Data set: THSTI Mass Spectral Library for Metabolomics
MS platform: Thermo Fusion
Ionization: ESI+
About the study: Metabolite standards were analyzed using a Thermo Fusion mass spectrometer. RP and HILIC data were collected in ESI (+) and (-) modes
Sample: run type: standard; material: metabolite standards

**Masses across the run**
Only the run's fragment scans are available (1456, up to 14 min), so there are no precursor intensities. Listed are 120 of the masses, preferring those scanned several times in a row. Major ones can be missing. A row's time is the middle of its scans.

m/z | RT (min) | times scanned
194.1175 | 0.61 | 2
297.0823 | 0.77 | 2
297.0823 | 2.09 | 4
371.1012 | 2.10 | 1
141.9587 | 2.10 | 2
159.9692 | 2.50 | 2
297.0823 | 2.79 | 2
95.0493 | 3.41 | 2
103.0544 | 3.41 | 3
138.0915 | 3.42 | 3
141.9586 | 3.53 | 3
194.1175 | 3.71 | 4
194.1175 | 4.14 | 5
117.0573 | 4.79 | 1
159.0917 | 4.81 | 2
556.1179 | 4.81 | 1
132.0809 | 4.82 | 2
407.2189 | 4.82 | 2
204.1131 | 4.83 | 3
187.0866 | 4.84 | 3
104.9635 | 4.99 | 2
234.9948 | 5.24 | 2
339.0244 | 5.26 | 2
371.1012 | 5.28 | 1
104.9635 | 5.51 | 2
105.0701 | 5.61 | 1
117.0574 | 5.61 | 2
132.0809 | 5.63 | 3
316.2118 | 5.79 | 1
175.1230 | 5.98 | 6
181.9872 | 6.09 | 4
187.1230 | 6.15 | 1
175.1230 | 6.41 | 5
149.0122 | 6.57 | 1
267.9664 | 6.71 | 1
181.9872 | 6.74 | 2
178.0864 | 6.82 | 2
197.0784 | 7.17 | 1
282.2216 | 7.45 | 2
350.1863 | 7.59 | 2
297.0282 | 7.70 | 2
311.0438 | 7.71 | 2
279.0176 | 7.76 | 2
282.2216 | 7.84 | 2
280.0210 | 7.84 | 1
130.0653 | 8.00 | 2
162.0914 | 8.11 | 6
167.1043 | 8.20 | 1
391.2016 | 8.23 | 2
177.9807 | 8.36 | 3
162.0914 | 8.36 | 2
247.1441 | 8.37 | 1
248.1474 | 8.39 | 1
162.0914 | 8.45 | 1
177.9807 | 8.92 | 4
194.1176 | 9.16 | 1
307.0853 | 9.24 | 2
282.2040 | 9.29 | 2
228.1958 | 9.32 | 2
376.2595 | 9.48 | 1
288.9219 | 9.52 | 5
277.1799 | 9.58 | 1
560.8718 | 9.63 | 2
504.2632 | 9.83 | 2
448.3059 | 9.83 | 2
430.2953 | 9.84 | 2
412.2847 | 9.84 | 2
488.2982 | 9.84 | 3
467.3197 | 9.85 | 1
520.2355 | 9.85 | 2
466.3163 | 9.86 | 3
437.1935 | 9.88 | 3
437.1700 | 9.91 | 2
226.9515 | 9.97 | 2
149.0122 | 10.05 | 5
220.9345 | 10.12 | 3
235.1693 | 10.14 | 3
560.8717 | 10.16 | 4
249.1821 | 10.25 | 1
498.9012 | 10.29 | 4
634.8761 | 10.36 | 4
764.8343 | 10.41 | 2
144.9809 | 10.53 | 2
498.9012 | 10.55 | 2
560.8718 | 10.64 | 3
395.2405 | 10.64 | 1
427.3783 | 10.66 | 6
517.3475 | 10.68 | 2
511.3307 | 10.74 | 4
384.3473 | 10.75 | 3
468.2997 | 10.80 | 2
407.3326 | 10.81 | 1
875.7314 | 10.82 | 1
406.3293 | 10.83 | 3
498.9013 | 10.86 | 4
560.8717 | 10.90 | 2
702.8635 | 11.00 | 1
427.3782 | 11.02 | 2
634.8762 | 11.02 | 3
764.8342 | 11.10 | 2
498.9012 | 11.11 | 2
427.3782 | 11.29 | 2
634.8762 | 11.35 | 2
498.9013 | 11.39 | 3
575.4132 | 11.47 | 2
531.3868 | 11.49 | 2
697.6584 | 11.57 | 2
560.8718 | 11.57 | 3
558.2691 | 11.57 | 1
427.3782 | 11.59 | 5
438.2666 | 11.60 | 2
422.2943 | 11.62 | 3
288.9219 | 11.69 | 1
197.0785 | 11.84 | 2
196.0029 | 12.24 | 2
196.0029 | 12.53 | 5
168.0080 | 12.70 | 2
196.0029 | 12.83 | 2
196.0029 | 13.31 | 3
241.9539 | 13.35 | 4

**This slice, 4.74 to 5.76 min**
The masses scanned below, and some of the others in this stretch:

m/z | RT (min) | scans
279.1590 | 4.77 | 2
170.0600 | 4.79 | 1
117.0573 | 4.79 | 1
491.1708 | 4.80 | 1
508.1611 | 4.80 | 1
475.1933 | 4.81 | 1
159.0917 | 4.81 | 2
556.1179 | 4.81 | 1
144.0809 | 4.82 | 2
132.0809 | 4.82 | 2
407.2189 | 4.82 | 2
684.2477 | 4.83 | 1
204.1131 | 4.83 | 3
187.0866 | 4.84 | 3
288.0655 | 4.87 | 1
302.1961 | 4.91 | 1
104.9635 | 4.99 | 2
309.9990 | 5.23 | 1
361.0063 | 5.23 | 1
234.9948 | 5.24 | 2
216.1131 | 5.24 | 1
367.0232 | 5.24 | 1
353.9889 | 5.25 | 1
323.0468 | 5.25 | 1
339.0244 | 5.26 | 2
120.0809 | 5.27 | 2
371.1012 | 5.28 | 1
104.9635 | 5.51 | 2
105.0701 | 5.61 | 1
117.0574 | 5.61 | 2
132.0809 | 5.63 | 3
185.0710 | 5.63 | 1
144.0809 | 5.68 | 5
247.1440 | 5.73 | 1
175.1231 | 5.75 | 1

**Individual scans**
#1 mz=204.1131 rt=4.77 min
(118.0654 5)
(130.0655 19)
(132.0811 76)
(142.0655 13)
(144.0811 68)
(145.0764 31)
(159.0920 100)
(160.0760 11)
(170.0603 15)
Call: Neutral formula C11H13N3O ([M+H]+); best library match tryptophanamide, SMILES NC(=O)C(N)Cc1c[nH]c2ccccc12. No standard was run, so an isomer is possible. Class: Organoheterocyclic compounds > Indoles and derivatives.
Annotated peaks: 160.0760 = C10H10NO+ (CH4N2 lost); 159.0920 = C10H11N2+ tryptophan immonium; 145.0764 = C9H9N2+ (C2H5NO lost); 144.0811 = C10H10N+ (CH4N2O lost); 142.0655 = C10H8N+ (CH6N2O lost); 132.0811 = C9H10N+ (piece *Cc1c[nH]c2ccccc12); 130.0655 = C9H8N+ indolylmethyl (quinolinium); 118.0654 = C8H8N+ (piece *c1c[nH]c2ccccc12)

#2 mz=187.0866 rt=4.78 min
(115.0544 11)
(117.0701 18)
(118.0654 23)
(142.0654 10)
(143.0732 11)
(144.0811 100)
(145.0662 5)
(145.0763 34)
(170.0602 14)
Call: Appears at about the same time as scan 1, and together they fit one molecule, C11H13N3O, as [M+H]+ there and [M+H-NH3]+ here. So this ion is probably C11H11N2O+.
Annotated peaks: 170.0602 = C11H8NO+ (NH3 lost); 145.0763 = C9H9N2+ (C2H2O lost); 144.0811 = C10H10N+ (HNCO lost); 143.0732 = C10H9N+•; 142.0654 = C10H8N+ (CH3NO lost); 118.0654 = C8H8N+ (C3H3NO lost); 117.0701 = C9H9+ (C2H2N2O lost); 115.0544 = C9H7+ (C2H4N2O lost)

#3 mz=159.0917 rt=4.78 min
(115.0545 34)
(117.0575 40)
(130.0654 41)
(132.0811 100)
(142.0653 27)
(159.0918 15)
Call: Ion formula C10H11N2+; adduct and structure open. (p = 1.00). Likely class: Indoles and derivatives. Possibly formed in the source.
Annotated peaks: 159.0918 = C10H11N2+ precursor; 142.0653 = C10H8N+ (NH3 lost); 132.0811 = C9H10N+ (HCN lost); 130.0654 = C9H8N+ (CH3N lost); 117.0575 = C8H7N+•; 115.0545 = C9H7+ (CH4N2 lost)

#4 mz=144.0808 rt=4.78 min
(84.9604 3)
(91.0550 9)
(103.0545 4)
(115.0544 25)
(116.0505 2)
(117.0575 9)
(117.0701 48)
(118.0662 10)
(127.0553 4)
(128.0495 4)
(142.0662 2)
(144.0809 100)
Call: Ion formula C10H10N+; adduct and structure open. (p = 1.00). Likely class: Indoles and derivatives.
Annotated peaks: 144.0809 = C10H10N+ precursor; 128.0495 = C9H6N+ (CH4 lost); 127.0553 = C10H7+ (NH3 lost); 118.0662 = C8H8N+ (C2H2 lost); 117.0701 = C9H9+ (HCN lost); 117.0575 = C8H7N+•; 116.0505 = C8H6N+ (C2H4 lost); 115.0544 = C9H7+ (CH3N lost); 103.0545 = C8H7+ (C2H3N lost); 91.0550 = C7H7+ (C3H3N lost)

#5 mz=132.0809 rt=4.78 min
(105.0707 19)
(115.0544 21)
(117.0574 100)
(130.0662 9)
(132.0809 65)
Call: Ion formula C9H10N+; adduct and structure open. Possibly formed in the source. (p = 1.00).
Annotated peaks: 132.0809 = C9H10N+ precursor; 117.0574 = C8H7N+•; 115.0544 = C9H7+ (NH3 lost); 105.0707 = C8H9+ (HCN lost)

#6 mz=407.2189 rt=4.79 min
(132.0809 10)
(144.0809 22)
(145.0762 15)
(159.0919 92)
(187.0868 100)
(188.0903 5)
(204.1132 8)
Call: Elutes with scan 1, and together they fit one molecule, C11H13N3O, as [M+H]+ there and [2M+H]+ here. So this ion is probably C22H27N6O2+.
Annotated peaks: 204.1132 = C11H14N3O+; 187.0868 = C11H11N2O+; 159.0919 = C10H11N2+; 145.0762 = C9H9N2+; 144.0809 = C10H10N+; 132.0809 = C9H10N+

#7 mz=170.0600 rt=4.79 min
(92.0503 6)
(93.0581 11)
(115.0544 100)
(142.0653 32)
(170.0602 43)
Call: Ion formula C11H8NO+; adduct and structure open. Possibly formed in the source. (p = 1.00).
Annotated peaks: 170.0602 = C11H8NO+ precursor; 142.0653 = C10H8N+ (CO lost); 115.0544 = C9H7+ (C2HNO lost)

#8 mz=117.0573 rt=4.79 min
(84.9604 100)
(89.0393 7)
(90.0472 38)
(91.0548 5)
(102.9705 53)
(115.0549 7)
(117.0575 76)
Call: Mass differences fit HCN to 90.0472. Formula: undetermined. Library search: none.

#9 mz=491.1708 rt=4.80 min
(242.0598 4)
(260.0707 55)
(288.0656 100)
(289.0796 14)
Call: Formula: undetermined. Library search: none.

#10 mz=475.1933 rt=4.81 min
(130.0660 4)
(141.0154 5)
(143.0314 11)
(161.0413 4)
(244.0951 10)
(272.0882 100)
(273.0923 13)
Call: Formula: undetermined. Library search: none.

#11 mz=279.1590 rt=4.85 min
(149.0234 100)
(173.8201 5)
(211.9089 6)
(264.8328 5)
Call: Likely formula C16H22O4 ([M+H]+, ion C16H23O4+). (p = 0.86). Likely class: Benzene and substituted derivatives.
Annotated peaks: 149.0234 = C8H5O3+
Possible structures for C16H22O4 [M+H]+ (probability): Dibutyl phthalate, CCCCOC(=O)c1ccccc1C(=O)OCCCC: 0.27; Octyl hydrogen phthalate, CCCCCCCCOC(=O)c1ccccc1C(=O)O: 0.05; Diisobutyl phthalate, CC(C)COC(=O)c1ccccc1C(=O)OCC(C)C: 0.05; not listed: 0.63

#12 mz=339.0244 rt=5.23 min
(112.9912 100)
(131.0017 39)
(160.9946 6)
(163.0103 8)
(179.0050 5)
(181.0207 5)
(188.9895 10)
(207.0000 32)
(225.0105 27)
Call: Tentative formulas, best first: C14H9F2N2O4S+, score 0.15. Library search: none.

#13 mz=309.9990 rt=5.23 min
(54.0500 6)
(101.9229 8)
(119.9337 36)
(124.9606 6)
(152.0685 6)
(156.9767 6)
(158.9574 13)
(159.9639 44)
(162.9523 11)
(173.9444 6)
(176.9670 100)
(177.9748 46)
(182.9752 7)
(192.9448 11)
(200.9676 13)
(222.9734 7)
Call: Likely inorganic or metal-containing ion. (p = 0.65)

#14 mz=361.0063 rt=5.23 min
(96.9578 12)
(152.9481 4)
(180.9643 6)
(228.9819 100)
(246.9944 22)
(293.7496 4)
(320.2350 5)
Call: Likely inorganic or metal-containing ion. (p = 0.65)

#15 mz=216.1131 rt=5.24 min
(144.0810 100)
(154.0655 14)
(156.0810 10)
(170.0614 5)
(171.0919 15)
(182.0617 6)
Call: Likely formula C12H13N3O ([M+H]+, ion C12H14N3O+). (p = 0.97).
Annotated peaks: 171.0919 = C11H11N2+ (CH3NO lost); 156.0810 = C11H10N+ (CH4N2O lost); 154.0655 = C11H8N+ (CH6N2O lost); 144.0810 = C10H10N+ (C2H4N2O lost)
Possible structures for C12H13N3O [M+H]+ (probability): 2,3,4,9-tetrahydro-1H-pyrido[3,4-b]indole-3-carboxamide, NC(=O)C1Cc2c([nH]c3ccccc23)CN1: 0.10; NC(=O)C1NCCc2c1[nH]c1ccccc21: 0.10; not listed: 0.80

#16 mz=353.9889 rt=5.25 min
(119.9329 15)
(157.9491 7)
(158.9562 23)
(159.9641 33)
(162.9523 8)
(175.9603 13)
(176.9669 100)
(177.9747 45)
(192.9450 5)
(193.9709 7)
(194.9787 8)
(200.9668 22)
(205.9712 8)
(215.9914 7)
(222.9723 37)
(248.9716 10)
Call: Likely inorganic or metal-containing ion. (p = 0.65)

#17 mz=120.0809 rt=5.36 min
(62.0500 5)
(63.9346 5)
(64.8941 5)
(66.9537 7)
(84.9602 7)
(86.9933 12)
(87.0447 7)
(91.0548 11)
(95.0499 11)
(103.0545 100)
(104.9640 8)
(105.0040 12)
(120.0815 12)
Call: Best ion formula, uncertain: C8H10N+. The call may need more than this one scan. (p = 0.84).
Annotated peaks: 120.0815 = C8H10N+ precursor; 103.0545 = C8H7+ (NH3 lost); 91.0548 = C7H7+ (CH3N lost)

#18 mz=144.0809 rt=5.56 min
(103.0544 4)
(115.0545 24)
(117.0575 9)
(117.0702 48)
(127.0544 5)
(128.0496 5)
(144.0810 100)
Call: Ion formula C10H10N+; adduct and structure open. (p = 0.98). Likely class: Indoles and derivatives.
Annotated peaks: 144.0810 = C10H10N+ precursor; 128.0496 = C9H6N+ (CH4 lost); 127.0544 = C10H7+ (NH3 lost); 117.0702 = C9H9+ (HCN lost); 117.0575 = C8H7N+•; 115.0545 = C9H7+ (CH3N lost); 103.0544 = C8H7+ (C2H3N lost)

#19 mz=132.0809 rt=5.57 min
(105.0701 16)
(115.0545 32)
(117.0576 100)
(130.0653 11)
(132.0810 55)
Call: Ion formula C9H10N+; adduct and structure open. (p = 1.00). Likely class: Indoles and derivatives.
Annotated peaks: 132.0810 = C9H10N+ precursor; 117.0576 = C8H7N+•; 115.0545 = C9H7+ (NH3 lost); 105.0701 = C8H9+ (HCN lost)

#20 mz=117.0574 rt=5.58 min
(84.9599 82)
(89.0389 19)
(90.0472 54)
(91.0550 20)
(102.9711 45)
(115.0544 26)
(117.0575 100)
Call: Mass differences fit HCN to 90.0472. Small ions: 89.0389 C7H5+. Formula: undetermined. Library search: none.

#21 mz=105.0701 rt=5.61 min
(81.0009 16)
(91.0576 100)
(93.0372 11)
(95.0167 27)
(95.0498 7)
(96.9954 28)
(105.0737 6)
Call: Ion formula C8H9+; adduct and structure open. Possibly formed in the source. Much of the strong signal is not assigned to this ion.

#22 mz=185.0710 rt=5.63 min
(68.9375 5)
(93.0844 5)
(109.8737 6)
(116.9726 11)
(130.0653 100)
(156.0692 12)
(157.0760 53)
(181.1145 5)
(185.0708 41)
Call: Likely formula C11H8N2O ([M+H]+, ion C11H9N2O+). (p = 0.93).
Annotated peaks: 185.0708 = C11H9N2O+ precursor; 157.0760 = C10H9N2+ (CO lost); 156.0692 = C10H8N2+•; 130.0653 = C9H8N+ (C2HNO lost)
Possible structures for C11H8N2O [M+H]+ (probability): Fuberidazole, c1coc(-c2nc3ccccc3[nH]2)c1: 0.15; 1H-pyrrolo[3,2-c]quinolin-2-ol, Oc1cc2cnc3ccccc3c2[nH]1: 0.03; not listed: 0.82

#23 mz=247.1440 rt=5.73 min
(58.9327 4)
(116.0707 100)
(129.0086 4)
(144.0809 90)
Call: Best ion formula, uncertain: C14H19N2O2+. (p = 0.81).
Annotated peaks: 144.0809 = C10H10N+; 116.0707 = C5H10NO2+

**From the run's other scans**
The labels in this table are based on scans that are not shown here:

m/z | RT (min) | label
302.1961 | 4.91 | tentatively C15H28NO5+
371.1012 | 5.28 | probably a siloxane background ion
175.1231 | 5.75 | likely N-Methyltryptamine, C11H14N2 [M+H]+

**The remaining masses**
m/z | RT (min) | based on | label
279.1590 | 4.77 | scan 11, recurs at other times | probably C16H22O4 [M+H]+ (perhaps background, or a peak's tail)
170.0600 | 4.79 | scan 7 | C11H8NO+
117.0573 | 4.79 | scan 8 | unassigned
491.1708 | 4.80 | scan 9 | unassigned
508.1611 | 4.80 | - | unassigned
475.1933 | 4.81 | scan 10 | unassigned
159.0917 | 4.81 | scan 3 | C10H11N2+
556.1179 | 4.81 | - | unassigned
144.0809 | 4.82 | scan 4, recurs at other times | C10H10N+ (perhaps background, or a peak's tail)
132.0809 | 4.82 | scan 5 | C9H10N+
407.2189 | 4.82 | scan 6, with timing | probably [2M+H]+ of the molecule that gives 204.1131 (putatively tryptophanamide)
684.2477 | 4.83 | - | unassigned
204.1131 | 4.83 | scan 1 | putatively tryptophanamide, C11H13N3O [M+H]+
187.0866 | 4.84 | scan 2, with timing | probably [M+H-NH3]+ of the molecule that gives 204.1131 (putatively tryptophanamide)
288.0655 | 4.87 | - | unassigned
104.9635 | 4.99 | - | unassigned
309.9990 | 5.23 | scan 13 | probably an inorganic or metal-containing ion
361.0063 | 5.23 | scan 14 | probably an inorganic or metal-containing ion
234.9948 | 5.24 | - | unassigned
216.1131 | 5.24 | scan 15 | probably C12H13N3O [M+H]+
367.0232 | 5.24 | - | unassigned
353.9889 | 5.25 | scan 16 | probably an inorganic or metal-containing ion
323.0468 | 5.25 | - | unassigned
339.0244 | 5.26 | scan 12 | unassigned
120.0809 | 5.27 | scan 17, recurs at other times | tentatively C8H10N+ (perhaps background, or a peak's tail)
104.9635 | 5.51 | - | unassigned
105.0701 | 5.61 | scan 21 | probably C8H9+ (the spectrum may be mixed)
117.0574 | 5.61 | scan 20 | unassigned
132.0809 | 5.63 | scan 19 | C9H10N+
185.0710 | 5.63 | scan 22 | probably C11H8N2O [M+H]+
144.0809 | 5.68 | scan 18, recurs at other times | C10H10N+ (perhaps background, or a peak's tail)
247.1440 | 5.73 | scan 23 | tentatively C14H19N2O2+

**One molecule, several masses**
- At 4.83 min, 3 masses probably come from one molecule, putatively tryptophanamide (C11H13N3O): 204.1131 [M+H]+, 407.2189 [2M+H]+ and 187.0866 [M+H-NH3]+.